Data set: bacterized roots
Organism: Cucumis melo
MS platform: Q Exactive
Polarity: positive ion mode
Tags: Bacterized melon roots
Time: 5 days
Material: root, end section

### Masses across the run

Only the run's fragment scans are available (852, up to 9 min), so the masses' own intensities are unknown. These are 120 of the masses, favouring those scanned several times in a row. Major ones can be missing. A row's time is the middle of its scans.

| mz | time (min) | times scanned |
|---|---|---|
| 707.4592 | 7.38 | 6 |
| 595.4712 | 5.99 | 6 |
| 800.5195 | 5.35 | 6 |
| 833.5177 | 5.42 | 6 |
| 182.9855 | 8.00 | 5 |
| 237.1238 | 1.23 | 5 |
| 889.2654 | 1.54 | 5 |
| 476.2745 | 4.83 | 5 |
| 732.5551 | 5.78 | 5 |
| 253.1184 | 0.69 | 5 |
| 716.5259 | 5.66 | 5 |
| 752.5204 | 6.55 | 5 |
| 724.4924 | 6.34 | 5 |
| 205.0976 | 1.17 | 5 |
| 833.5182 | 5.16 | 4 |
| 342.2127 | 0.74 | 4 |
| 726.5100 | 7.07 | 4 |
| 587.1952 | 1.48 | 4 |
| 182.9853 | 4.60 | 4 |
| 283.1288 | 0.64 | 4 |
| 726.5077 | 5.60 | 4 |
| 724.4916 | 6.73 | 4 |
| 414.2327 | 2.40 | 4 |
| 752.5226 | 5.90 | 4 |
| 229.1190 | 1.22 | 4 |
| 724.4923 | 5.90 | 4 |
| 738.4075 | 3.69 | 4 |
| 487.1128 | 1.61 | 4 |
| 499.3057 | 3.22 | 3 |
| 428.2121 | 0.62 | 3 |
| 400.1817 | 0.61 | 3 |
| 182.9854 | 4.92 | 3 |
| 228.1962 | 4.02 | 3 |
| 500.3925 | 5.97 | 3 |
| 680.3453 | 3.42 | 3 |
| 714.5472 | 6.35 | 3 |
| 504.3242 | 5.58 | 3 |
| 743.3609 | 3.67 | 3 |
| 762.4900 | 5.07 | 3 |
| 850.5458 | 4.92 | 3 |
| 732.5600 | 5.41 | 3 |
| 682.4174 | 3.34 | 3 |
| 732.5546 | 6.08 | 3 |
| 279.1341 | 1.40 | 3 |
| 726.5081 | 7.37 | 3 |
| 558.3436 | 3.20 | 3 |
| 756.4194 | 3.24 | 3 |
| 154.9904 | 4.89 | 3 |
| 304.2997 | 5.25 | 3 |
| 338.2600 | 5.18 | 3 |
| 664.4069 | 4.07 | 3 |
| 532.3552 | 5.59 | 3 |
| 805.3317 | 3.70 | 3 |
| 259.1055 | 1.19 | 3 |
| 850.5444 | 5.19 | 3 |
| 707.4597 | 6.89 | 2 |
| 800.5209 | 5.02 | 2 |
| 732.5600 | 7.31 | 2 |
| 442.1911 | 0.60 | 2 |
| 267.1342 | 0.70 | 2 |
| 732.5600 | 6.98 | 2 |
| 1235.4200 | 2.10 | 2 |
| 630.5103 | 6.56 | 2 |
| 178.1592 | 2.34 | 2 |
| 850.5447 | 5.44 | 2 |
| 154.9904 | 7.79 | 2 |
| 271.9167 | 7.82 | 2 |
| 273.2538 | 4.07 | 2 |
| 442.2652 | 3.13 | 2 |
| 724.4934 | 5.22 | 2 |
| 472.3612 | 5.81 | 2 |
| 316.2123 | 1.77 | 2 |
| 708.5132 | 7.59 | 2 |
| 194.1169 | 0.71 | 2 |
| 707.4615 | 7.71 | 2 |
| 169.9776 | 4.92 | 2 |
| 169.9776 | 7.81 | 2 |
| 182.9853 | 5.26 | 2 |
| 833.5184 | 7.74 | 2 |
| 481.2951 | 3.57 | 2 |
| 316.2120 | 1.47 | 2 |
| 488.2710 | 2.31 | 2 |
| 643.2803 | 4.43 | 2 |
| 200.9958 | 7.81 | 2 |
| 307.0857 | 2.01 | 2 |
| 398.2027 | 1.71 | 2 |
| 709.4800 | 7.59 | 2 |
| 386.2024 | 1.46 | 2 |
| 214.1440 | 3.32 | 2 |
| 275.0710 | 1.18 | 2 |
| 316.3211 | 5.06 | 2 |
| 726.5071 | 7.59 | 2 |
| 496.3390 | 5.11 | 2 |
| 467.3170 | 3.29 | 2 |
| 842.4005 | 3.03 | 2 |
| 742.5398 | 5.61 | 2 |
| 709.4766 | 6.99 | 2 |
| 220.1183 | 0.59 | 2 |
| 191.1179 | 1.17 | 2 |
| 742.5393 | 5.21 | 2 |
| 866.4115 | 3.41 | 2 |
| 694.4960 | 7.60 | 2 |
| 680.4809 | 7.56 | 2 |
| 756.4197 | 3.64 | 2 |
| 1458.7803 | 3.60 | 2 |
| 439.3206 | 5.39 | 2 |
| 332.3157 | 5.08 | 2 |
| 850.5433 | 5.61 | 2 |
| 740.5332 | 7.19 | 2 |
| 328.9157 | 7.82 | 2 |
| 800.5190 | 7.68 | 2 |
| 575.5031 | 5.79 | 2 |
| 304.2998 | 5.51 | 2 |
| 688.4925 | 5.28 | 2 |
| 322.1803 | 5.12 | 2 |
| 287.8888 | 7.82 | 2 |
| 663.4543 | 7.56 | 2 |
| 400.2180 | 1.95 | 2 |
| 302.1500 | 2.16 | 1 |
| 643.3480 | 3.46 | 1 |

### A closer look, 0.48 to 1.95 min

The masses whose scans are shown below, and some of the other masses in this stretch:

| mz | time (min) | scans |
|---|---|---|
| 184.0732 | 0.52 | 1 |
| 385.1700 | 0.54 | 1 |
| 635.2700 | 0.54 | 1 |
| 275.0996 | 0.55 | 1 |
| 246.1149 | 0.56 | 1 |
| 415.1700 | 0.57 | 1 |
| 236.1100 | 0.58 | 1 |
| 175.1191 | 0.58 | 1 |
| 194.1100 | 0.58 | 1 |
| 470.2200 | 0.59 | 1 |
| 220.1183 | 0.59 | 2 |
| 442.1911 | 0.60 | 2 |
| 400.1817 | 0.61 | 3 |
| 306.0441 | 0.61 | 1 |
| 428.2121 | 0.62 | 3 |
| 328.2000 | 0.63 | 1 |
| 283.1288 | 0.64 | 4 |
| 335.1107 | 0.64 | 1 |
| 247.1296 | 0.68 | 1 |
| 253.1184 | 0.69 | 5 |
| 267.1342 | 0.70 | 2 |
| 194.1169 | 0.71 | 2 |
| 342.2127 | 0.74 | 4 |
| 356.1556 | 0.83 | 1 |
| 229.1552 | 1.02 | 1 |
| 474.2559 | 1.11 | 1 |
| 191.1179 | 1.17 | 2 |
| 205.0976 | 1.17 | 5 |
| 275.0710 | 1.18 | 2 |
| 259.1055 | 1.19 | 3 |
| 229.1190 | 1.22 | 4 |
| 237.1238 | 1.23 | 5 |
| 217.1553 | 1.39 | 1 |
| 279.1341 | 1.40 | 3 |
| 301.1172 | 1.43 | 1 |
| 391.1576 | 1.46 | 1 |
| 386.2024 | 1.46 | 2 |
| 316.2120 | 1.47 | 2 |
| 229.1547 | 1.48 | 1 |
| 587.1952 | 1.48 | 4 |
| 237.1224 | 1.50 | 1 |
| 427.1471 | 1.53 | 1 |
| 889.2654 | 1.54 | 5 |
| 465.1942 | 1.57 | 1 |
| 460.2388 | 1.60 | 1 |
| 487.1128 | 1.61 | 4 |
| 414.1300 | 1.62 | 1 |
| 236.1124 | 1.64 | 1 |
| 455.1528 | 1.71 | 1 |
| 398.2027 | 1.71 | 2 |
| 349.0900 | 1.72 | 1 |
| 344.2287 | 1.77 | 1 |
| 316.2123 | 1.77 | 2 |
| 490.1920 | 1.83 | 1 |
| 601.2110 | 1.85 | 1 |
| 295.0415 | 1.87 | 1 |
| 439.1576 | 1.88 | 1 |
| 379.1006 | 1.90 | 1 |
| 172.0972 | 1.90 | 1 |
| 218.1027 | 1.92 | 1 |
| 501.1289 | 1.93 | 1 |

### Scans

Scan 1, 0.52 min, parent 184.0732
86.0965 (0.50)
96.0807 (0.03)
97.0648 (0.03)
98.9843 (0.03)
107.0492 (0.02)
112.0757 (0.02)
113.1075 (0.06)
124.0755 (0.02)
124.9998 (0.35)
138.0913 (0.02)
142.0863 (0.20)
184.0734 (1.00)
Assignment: Precursor loses C3H9N to 124.9998, H3PO4 to 86.0965. Composition C5H15NO4P+; not identified further. A better scan would help confirm this.

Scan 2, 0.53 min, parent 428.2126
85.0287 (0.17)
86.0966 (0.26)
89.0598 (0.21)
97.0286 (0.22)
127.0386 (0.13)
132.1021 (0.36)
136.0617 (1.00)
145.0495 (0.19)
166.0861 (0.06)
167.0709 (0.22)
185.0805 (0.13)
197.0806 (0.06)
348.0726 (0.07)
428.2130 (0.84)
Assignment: Best ion formula, uncertain: C17H34NO11+. The call may need more than this one scan.

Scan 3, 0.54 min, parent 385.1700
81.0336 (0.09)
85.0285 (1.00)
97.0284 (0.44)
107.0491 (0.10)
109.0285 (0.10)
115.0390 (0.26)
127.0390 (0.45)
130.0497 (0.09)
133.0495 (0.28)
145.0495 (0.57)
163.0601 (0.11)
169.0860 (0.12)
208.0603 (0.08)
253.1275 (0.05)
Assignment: C15H29O11+; most likely C15H28O11 as [M+H]+. No structure assigned.

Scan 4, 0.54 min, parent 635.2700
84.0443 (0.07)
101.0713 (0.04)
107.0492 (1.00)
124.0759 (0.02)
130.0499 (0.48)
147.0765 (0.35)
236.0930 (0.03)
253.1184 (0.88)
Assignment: Low-mass fragments fit 147.0765 C5H11N2O3+, 130.0499 C5H8NO3+, 107.0492 C7H7O+, 84.0443 C4H6NO+.

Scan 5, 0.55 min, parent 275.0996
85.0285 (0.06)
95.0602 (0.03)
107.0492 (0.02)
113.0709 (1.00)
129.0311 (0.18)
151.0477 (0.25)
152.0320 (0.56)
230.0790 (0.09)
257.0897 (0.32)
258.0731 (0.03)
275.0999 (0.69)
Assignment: Precursor loses H2O to 257.0897. Best ion formula, uncertain: C12H16N2NaO4+.
Ranked candidates for C12H16N2O4 [M+Na]+:
- 0.21 NC(CCC(=O)NCc1ccccc1O)C(=O)O
- 0.10 NC(CCC(=O)NCc1ccc(O)cc1)C(=O)O
- 0.69 not listed

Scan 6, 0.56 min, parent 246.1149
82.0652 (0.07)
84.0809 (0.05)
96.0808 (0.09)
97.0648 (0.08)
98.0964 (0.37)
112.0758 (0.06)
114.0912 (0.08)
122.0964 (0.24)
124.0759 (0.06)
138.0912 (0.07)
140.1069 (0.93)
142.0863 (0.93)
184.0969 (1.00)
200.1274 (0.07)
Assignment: Low-mass fragments fit 142.0863 C7H12NO2+, 140.1069 C8H14NO+, 122.0964 C8H12N+, 98.0964 C6H12N+, 96.0808 C6H10N+. Formula candidates: C11H20NO3S+, score 0.40.

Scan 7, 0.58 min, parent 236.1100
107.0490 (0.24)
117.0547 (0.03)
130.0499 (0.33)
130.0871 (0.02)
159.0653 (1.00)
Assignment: Low-mass fragments fit 107.0490 C7H7O+.

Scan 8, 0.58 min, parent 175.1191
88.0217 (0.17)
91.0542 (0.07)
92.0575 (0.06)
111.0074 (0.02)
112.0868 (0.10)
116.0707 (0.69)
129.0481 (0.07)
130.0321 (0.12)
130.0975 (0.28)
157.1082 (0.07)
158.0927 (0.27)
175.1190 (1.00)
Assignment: Precursor loses NH3 to 158.0927, H2O to 157.1082, CH3NO to 130.0975. [M+H]+ of C6H14N4O2, probably Arginine, NC(N)=NCCCC(N)C(=O)O.
Ranked candidates for C6H14N4O2 [M+H]+:
- 0.72 Arginine, NC(N)=NCCCC(N)C(=O)O
- 0.28 not listed

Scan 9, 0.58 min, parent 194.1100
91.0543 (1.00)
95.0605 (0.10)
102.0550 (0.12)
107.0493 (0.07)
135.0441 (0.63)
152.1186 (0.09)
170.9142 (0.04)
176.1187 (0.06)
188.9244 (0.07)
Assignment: Unassigned.

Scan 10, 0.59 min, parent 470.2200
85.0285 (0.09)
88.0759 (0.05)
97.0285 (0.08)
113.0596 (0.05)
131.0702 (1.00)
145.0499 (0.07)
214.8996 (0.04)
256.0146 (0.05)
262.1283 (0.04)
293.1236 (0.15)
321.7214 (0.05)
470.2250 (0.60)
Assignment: Low-mass fragments fit 131.0702 C6H11O3+, 97.0285 C5H5O2+, 88.0759 C4H10NO+, 85.0285 C4H5O2+.

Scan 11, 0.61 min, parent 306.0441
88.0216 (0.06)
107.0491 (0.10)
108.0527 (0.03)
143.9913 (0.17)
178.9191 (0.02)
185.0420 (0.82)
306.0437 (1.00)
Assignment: Precursor loses C6H10O5 to 143.9913. [M+Na]+ of C9H17NO5S2, probably CN(C)C(=S)SC1OC(CO)C(O)C(O)C1O.
Ranked candidates for C9H17NO5S2 [M+Na]+:
- 0.74 CN(C)C(=S)SC1OC(CO)C(O)C(O)C1O
- 0.26 not listed

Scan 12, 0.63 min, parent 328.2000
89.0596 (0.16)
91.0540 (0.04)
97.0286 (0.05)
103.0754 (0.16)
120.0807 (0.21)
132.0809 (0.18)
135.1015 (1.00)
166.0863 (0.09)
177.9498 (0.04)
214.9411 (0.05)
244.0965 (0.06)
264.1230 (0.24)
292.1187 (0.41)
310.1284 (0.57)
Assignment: Low-mass fragments fit 135.1015 C6H15O3+, 132.0809 C9H10N+, 120.0807 C8H10N+, 103.0754 C5H11O2+, 89.0596 C4H9O2+. Often a marker: 120.0807 (phenylalanine immonium), 89.0596 (polyethylene glycol unit); isomers are possible.

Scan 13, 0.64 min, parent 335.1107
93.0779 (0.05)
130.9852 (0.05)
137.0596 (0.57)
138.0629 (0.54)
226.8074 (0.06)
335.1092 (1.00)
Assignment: Best ion formula, uncertain: C12H24KO8+. This ion alone may not settle the call.

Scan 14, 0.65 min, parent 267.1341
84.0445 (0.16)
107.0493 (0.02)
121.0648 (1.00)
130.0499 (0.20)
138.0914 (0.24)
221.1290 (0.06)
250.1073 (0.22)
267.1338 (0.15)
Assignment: Precursor loses NH3 to 250.1073, C5H7NO3 to 138.0914. [M+H]+ of C13H18N2O4, probably gamma-glutamyltyramine, NC(CCC(=O)NCCc1ccc(O)cc1)C(=O)O. Class: Carboxylic acids and derivatives.
Ranked candidates for C13H18N2O4 [M+H]+:
- 0.72 gamma-glutamyltyramine, NC(CCC(=O)NCCc1ccc(O)cc1)C(=O)O
- 0.03 NC(=O)CCC(NCCc1ccc(O)cc1)C(=O)O
- 0.25 not listed

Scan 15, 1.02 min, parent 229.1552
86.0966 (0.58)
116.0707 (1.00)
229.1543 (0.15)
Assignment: [M+H]+ of C11H20N2O3; a weak lead is H-Ile-Pro-OH, CCC(C)C(N)C(=O)N1CCCC1C(=O)O or something close to it. Class: Carboxylic acids and derivatives.
Ranked candidates for C11H20N2O3 [M+H]+:
- 0.39 H-Ile-Pro-OH, CCC(C)C(N)C(=O)N1CCCC1C(=O)O
- 0.27 Leucylproline, CC(C)CC(N)C(=O)N1CCCC1C(=O)O
- 0.03 CC=C(NC(=O)C(N)CC(C)C)C(=O)OC (in silico)
- 0.31 not listed

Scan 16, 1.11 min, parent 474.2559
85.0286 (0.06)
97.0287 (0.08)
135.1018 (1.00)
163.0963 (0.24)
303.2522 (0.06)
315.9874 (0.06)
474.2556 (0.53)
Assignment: Best ion formula, uncertain: C19H40NO12+.

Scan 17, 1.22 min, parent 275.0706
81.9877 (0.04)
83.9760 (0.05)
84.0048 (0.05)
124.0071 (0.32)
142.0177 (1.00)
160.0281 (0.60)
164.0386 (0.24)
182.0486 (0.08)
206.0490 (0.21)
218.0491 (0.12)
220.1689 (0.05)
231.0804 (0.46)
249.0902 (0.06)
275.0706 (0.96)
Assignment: Likely calcium adduct ion: CaC12H15N2O3+.

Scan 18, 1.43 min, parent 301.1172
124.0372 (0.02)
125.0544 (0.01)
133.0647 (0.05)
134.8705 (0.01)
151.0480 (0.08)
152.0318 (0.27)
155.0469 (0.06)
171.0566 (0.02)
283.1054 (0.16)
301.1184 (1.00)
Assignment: Precursor loses H2O to 283.1054. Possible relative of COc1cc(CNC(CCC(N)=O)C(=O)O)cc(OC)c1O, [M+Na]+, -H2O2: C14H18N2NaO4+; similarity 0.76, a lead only.

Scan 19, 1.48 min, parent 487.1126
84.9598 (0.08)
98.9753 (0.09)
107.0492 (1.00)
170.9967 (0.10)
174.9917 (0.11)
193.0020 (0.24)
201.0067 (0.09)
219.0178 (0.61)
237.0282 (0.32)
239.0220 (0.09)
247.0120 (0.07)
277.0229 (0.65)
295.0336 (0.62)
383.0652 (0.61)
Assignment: Low-mass fragments fit 107.0492 C7H7O+. Formula candidates: C18H23N4O10S+, score 0.20.

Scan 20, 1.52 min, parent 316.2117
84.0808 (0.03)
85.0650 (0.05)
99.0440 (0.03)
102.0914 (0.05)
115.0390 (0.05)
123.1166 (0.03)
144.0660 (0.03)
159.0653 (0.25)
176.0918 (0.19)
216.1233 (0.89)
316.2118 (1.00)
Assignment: Tentatively COC(=O)CCC(=O)OCCN1C(C)(C)CC(O)CC1(C)C (C16H29NO5, [M+H]+).
Ranked candidates for C16H29NO5 [M+H]+:
- 0.66 COC(=O)CCC(=O)OCCN1C(C)(C)CC(O)CC1(C)C
- 0.06 C=C(CC(=O)OC)OOCCN1C(C)(C)CC(O)CC1(C)C
- 0.03 COC(=O)CCC(=O)OCCN1C(C)(C)CCC(O)C1(C)C
- 0.25 not listed

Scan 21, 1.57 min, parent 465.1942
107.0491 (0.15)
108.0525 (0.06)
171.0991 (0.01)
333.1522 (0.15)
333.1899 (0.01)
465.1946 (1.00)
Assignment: Precursor loses C5H8O4 to 333.1522. C18H34NaO12+; most likely C18H34O12 as [M+Na]+. No structure assigned. This ion alone may not settle the call.

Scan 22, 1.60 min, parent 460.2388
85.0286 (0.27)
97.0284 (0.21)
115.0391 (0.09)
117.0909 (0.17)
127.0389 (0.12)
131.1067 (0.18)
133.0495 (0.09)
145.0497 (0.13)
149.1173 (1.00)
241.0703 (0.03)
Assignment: Elutes with scan 21, and the two masses fit one molecule, C18H34O12, as [M+Na]+ there and [M+NH4]+ here. That would make the ion C18H38NO12+.

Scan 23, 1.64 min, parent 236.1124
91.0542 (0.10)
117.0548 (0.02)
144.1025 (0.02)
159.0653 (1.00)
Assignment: [M+NH4]+ of C9H14O6, probably triacetin, CC(=O)OCC(COC(C)=O)OC(C)=O.
Ranked candidates for C9H14O6 [M+NH4]+:
- 0.88 triacetin, CC(=O)OCC(COC(C)=O)OC(C)=O
- 0.04 1,1-diacetyloxypropan-2-yl acetate, CC(=O)OC(C)C(OC(C)=O)OC(C)=O
- 0.08 not listed

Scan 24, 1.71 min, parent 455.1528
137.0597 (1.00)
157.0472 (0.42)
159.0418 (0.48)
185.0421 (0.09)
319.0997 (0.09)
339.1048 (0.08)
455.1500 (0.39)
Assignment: C19H28NaO11+; most likely C19H28O11 as [M+Na]+. No structure assigned.

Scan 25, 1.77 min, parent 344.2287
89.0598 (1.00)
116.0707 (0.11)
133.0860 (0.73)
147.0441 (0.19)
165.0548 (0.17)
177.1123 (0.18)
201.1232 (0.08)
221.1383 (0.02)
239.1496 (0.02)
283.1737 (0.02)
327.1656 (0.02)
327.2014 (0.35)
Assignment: Best structure, with high confidence: heptaethylene glycol, OCCOCCOCCOCCOCCOCCOCCO (C14H30O8, [M+NH4]+). Class: Organooxygen compounds.
Ranked candidates for C14H30O8 [M+NH4]+:
- 0.94 heptaethylene glycol, OCCOCCOCCOCCOCCOCCOCCO
- 0.06 not listed

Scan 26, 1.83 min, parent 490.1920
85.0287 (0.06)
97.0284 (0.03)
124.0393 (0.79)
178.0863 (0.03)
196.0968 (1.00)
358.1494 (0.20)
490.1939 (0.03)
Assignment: Composition C21H32NO12+; not identified further. Class: Pyridines and derivatives.

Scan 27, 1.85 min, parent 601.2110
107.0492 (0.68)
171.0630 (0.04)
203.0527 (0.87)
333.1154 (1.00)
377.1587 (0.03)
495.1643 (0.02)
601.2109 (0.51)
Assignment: C25H38NaO15+; most likely C25H38O15 as [M+Na]+. No structure assigned. Class: Organooxygen compounds.
Ranked candidates for C25H38O15 [M+Na]+:
- 0.11 CCC(C)(OC1OC(CO)C(O)C(O)C1O)C(O)C(=O)OCc1ccc(OC2OC(CO)C(O)C(O)C2O)cc1 (in silico)
- 0.03 CCC(C)(O)C(OC1OC(CO)C(O)C(O)C1O)C(=O)OCc1ccc(OC2OC(CO)C(O)C(O)C2O)cc1 (in silico)
- 0.86 not listed

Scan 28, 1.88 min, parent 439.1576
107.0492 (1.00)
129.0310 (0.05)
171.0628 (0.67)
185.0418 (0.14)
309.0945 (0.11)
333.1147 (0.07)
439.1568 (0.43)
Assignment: C19H28NaO10+; most likely C19H28O10 as [M+Na]+. No structure assigned. Class: Organooxygen compounds.

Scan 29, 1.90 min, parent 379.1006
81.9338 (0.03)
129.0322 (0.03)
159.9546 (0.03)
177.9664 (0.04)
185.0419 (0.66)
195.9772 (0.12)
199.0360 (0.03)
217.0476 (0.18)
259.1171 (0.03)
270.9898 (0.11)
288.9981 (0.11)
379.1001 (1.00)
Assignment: C16H20NaO9+; most likely C16H20O9 as [M+Na]+. No structure assigned.
Ranked candidates for C16H20O9 [M+Na]+:
- 0.13 Feruloyl Hexoside, COc1cc(C=CC(=O)OC2OC(CO)C(O)C(O)C2O)ccc1O
- 0.09 COc1cc(C=CC(=O)O)ccc1OC1OC(CO)C(O)C(O)C1O
- 0.04 COc1ccc(C=CC(=O)OC2OC(CO)C(O)C(O)C2O)cc1O
- 0.04 COc1ccc(C=CC(=O)O)cc1OC1OC(CO)C(O)C(O)C1O
- 0.70 not listed

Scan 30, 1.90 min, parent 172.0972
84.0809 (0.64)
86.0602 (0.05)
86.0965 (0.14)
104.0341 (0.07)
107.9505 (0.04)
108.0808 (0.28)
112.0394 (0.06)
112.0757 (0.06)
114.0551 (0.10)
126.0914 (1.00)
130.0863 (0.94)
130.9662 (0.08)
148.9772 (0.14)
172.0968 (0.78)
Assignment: Composition C8H14NO3+; not identified further. Class: Carboxylic acids and derivatives. Possibly formed in the source.

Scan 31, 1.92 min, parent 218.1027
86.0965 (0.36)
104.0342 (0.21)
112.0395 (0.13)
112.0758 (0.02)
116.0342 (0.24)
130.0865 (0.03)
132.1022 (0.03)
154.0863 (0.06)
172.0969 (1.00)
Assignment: C9H16NO5+; most likely C9H15NO5 as [M+H]+. No structure assigned.
Ranked candidates for C9H15NO5 [M+H]+:
- 0.20 2-[(2-carboxyacetyl)amino]-4-methylpentanoic acid, CC(C)CC(NC(=O)CC(=O)O)C(=O)O (in silico)
- 0.80 not listed

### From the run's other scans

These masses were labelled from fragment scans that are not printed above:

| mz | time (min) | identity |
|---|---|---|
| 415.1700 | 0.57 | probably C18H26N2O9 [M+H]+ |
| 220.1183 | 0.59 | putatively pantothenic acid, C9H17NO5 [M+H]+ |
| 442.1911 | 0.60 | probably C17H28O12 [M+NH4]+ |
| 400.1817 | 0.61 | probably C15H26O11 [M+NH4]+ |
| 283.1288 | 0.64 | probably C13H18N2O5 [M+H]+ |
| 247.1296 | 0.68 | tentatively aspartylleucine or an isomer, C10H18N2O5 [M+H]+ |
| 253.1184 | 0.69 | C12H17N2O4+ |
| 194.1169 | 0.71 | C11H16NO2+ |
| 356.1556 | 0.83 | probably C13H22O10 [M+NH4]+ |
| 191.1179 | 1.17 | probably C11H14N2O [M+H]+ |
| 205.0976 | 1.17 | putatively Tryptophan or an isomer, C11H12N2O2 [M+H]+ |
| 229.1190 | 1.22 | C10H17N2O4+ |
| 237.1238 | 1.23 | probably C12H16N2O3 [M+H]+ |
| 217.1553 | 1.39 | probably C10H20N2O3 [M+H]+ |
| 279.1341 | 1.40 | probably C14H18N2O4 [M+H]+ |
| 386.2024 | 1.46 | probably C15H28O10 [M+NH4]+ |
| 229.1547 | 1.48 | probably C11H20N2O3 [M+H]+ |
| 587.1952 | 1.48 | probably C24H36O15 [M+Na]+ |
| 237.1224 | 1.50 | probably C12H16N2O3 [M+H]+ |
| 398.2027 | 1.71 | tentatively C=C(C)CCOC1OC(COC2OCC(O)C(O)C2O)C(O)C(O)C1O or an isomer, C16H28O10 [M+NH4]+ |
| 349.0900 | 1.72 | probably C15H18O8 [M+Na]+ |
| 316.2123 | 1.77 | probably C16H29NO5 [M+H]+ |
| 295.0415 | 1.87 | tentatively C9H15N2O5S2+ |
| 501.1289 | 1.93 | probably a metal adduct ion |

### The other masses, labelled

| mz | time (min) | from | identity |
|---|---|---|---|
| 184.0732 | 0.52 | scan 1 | probably C5H15NO4P+ |
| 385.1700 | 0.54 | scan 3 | probably C15H28O11 [M+H]+ |
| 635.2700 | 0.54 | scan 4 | no label |
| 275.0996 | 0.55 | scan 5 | tentatively C12H16N2NaO4+ |
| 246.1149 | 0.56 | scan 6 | no label |
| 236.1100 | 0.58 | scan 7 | no label |
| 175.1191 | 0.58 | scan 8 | likely Arginine, C6H14N4O2 [M+H]+ |
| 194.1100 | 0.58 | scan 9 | no label |
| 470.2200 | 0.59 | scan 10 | no label |
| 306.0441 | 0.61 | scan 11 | likely CN(C)C(=S)SC1OC(CO)C(O)C(O)C1O, C9H17NO5S2 [M+Na]+ |
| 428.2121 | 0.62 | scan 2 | tentatively C17H34NO11+ |
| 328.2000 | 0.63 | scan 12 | no label |
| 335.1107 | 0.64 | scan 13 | tentatively C12H24KO8+ |
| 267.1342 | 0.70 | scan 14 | likely gamma-glutamyltyramine, C13H18N2O4 [M+H]+ |
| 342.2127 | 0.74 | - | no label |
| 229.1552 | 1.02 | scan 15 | tentatively H-Ile-Pro-OH or an isomer, C11H20N2O3 [M+H]+ |
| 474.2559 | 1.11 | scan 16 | tentatively C19H40NO12+ |
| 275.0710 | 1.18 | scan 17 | probably a calcium adduct ion |
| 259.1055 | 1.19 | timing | probably [M+Na]+ of the molecule that gives 237.1238 (C12H16N2O3) |
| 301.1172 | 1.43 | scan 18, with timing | probably [M+Na]+ of the molecule that gives 279.1341 (C14H18N2O4) |
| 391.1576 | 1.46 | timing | probably [M+Na]+ of the molecule that gives 386.2024 (C15H28O10) |
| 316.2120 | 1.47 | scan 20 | tentatively COC(=O)CCC(=O)OCCN1C(C)(C)CC(O)CC1(C)C, C16H29NO5 [M+H]+, usually a lab contaminant |
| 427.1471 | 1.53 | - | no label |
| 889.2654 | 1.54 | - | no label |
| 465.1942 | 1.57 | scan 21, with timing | probably [M+Na]+ of the molecule that gives 460.2388 (C18H34O12) |
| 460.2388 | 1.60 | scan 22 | probably C18H34O12 [M+NH4]+ |
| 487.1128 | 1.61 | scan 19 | no label |
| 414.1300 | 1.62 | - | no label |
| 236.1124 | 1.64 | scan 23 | likely triacetin, C9H14O6 [M+NH4]+ |
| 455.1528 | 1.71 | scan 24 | probably C19H28O11 [M+Na]+ |
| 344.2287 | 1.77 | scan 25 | heptaethylene glycol, C14H30O8 [M+NH4]+, usually a lab contaminant |
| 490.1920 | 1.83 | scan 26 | C21H32NO12+ |
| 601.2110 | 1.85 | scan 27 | probably C25H38O15 [M+Na]+ |
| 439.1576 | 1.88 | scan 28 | probably C19H28O10 [M+Na]+ |
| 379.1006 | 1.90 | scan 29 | probably C16H20O9 [M+Na]+ |
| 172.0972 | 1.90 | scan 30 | C8H14NO3+ |
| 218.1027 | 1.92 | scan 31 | probably C9H15NO5 [M+H]+ |

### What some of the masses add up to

- At 1.23 min, 2 masses probably come from one molecule, C12H16N2O3: 237.1238 [M+H]+ and 259.1055 [M+Na]+.
- At 1.40 min, 2 masses probably come from one molecule, C14H18N2O4: 279.1341 [M+H]+ and 301.1172 [M+Na]+.
- At 1.46 min, 2 masses probably come from one molecule, C15H28O10: 386.2024 [M+NH4]+ and 391.1576 [M+Na]+.
- At 1.60 min, 2 masses probably come from one molecule, C18H34O12: 460.2388 [M+NH4]+ and 465.1942 [M+Na]+.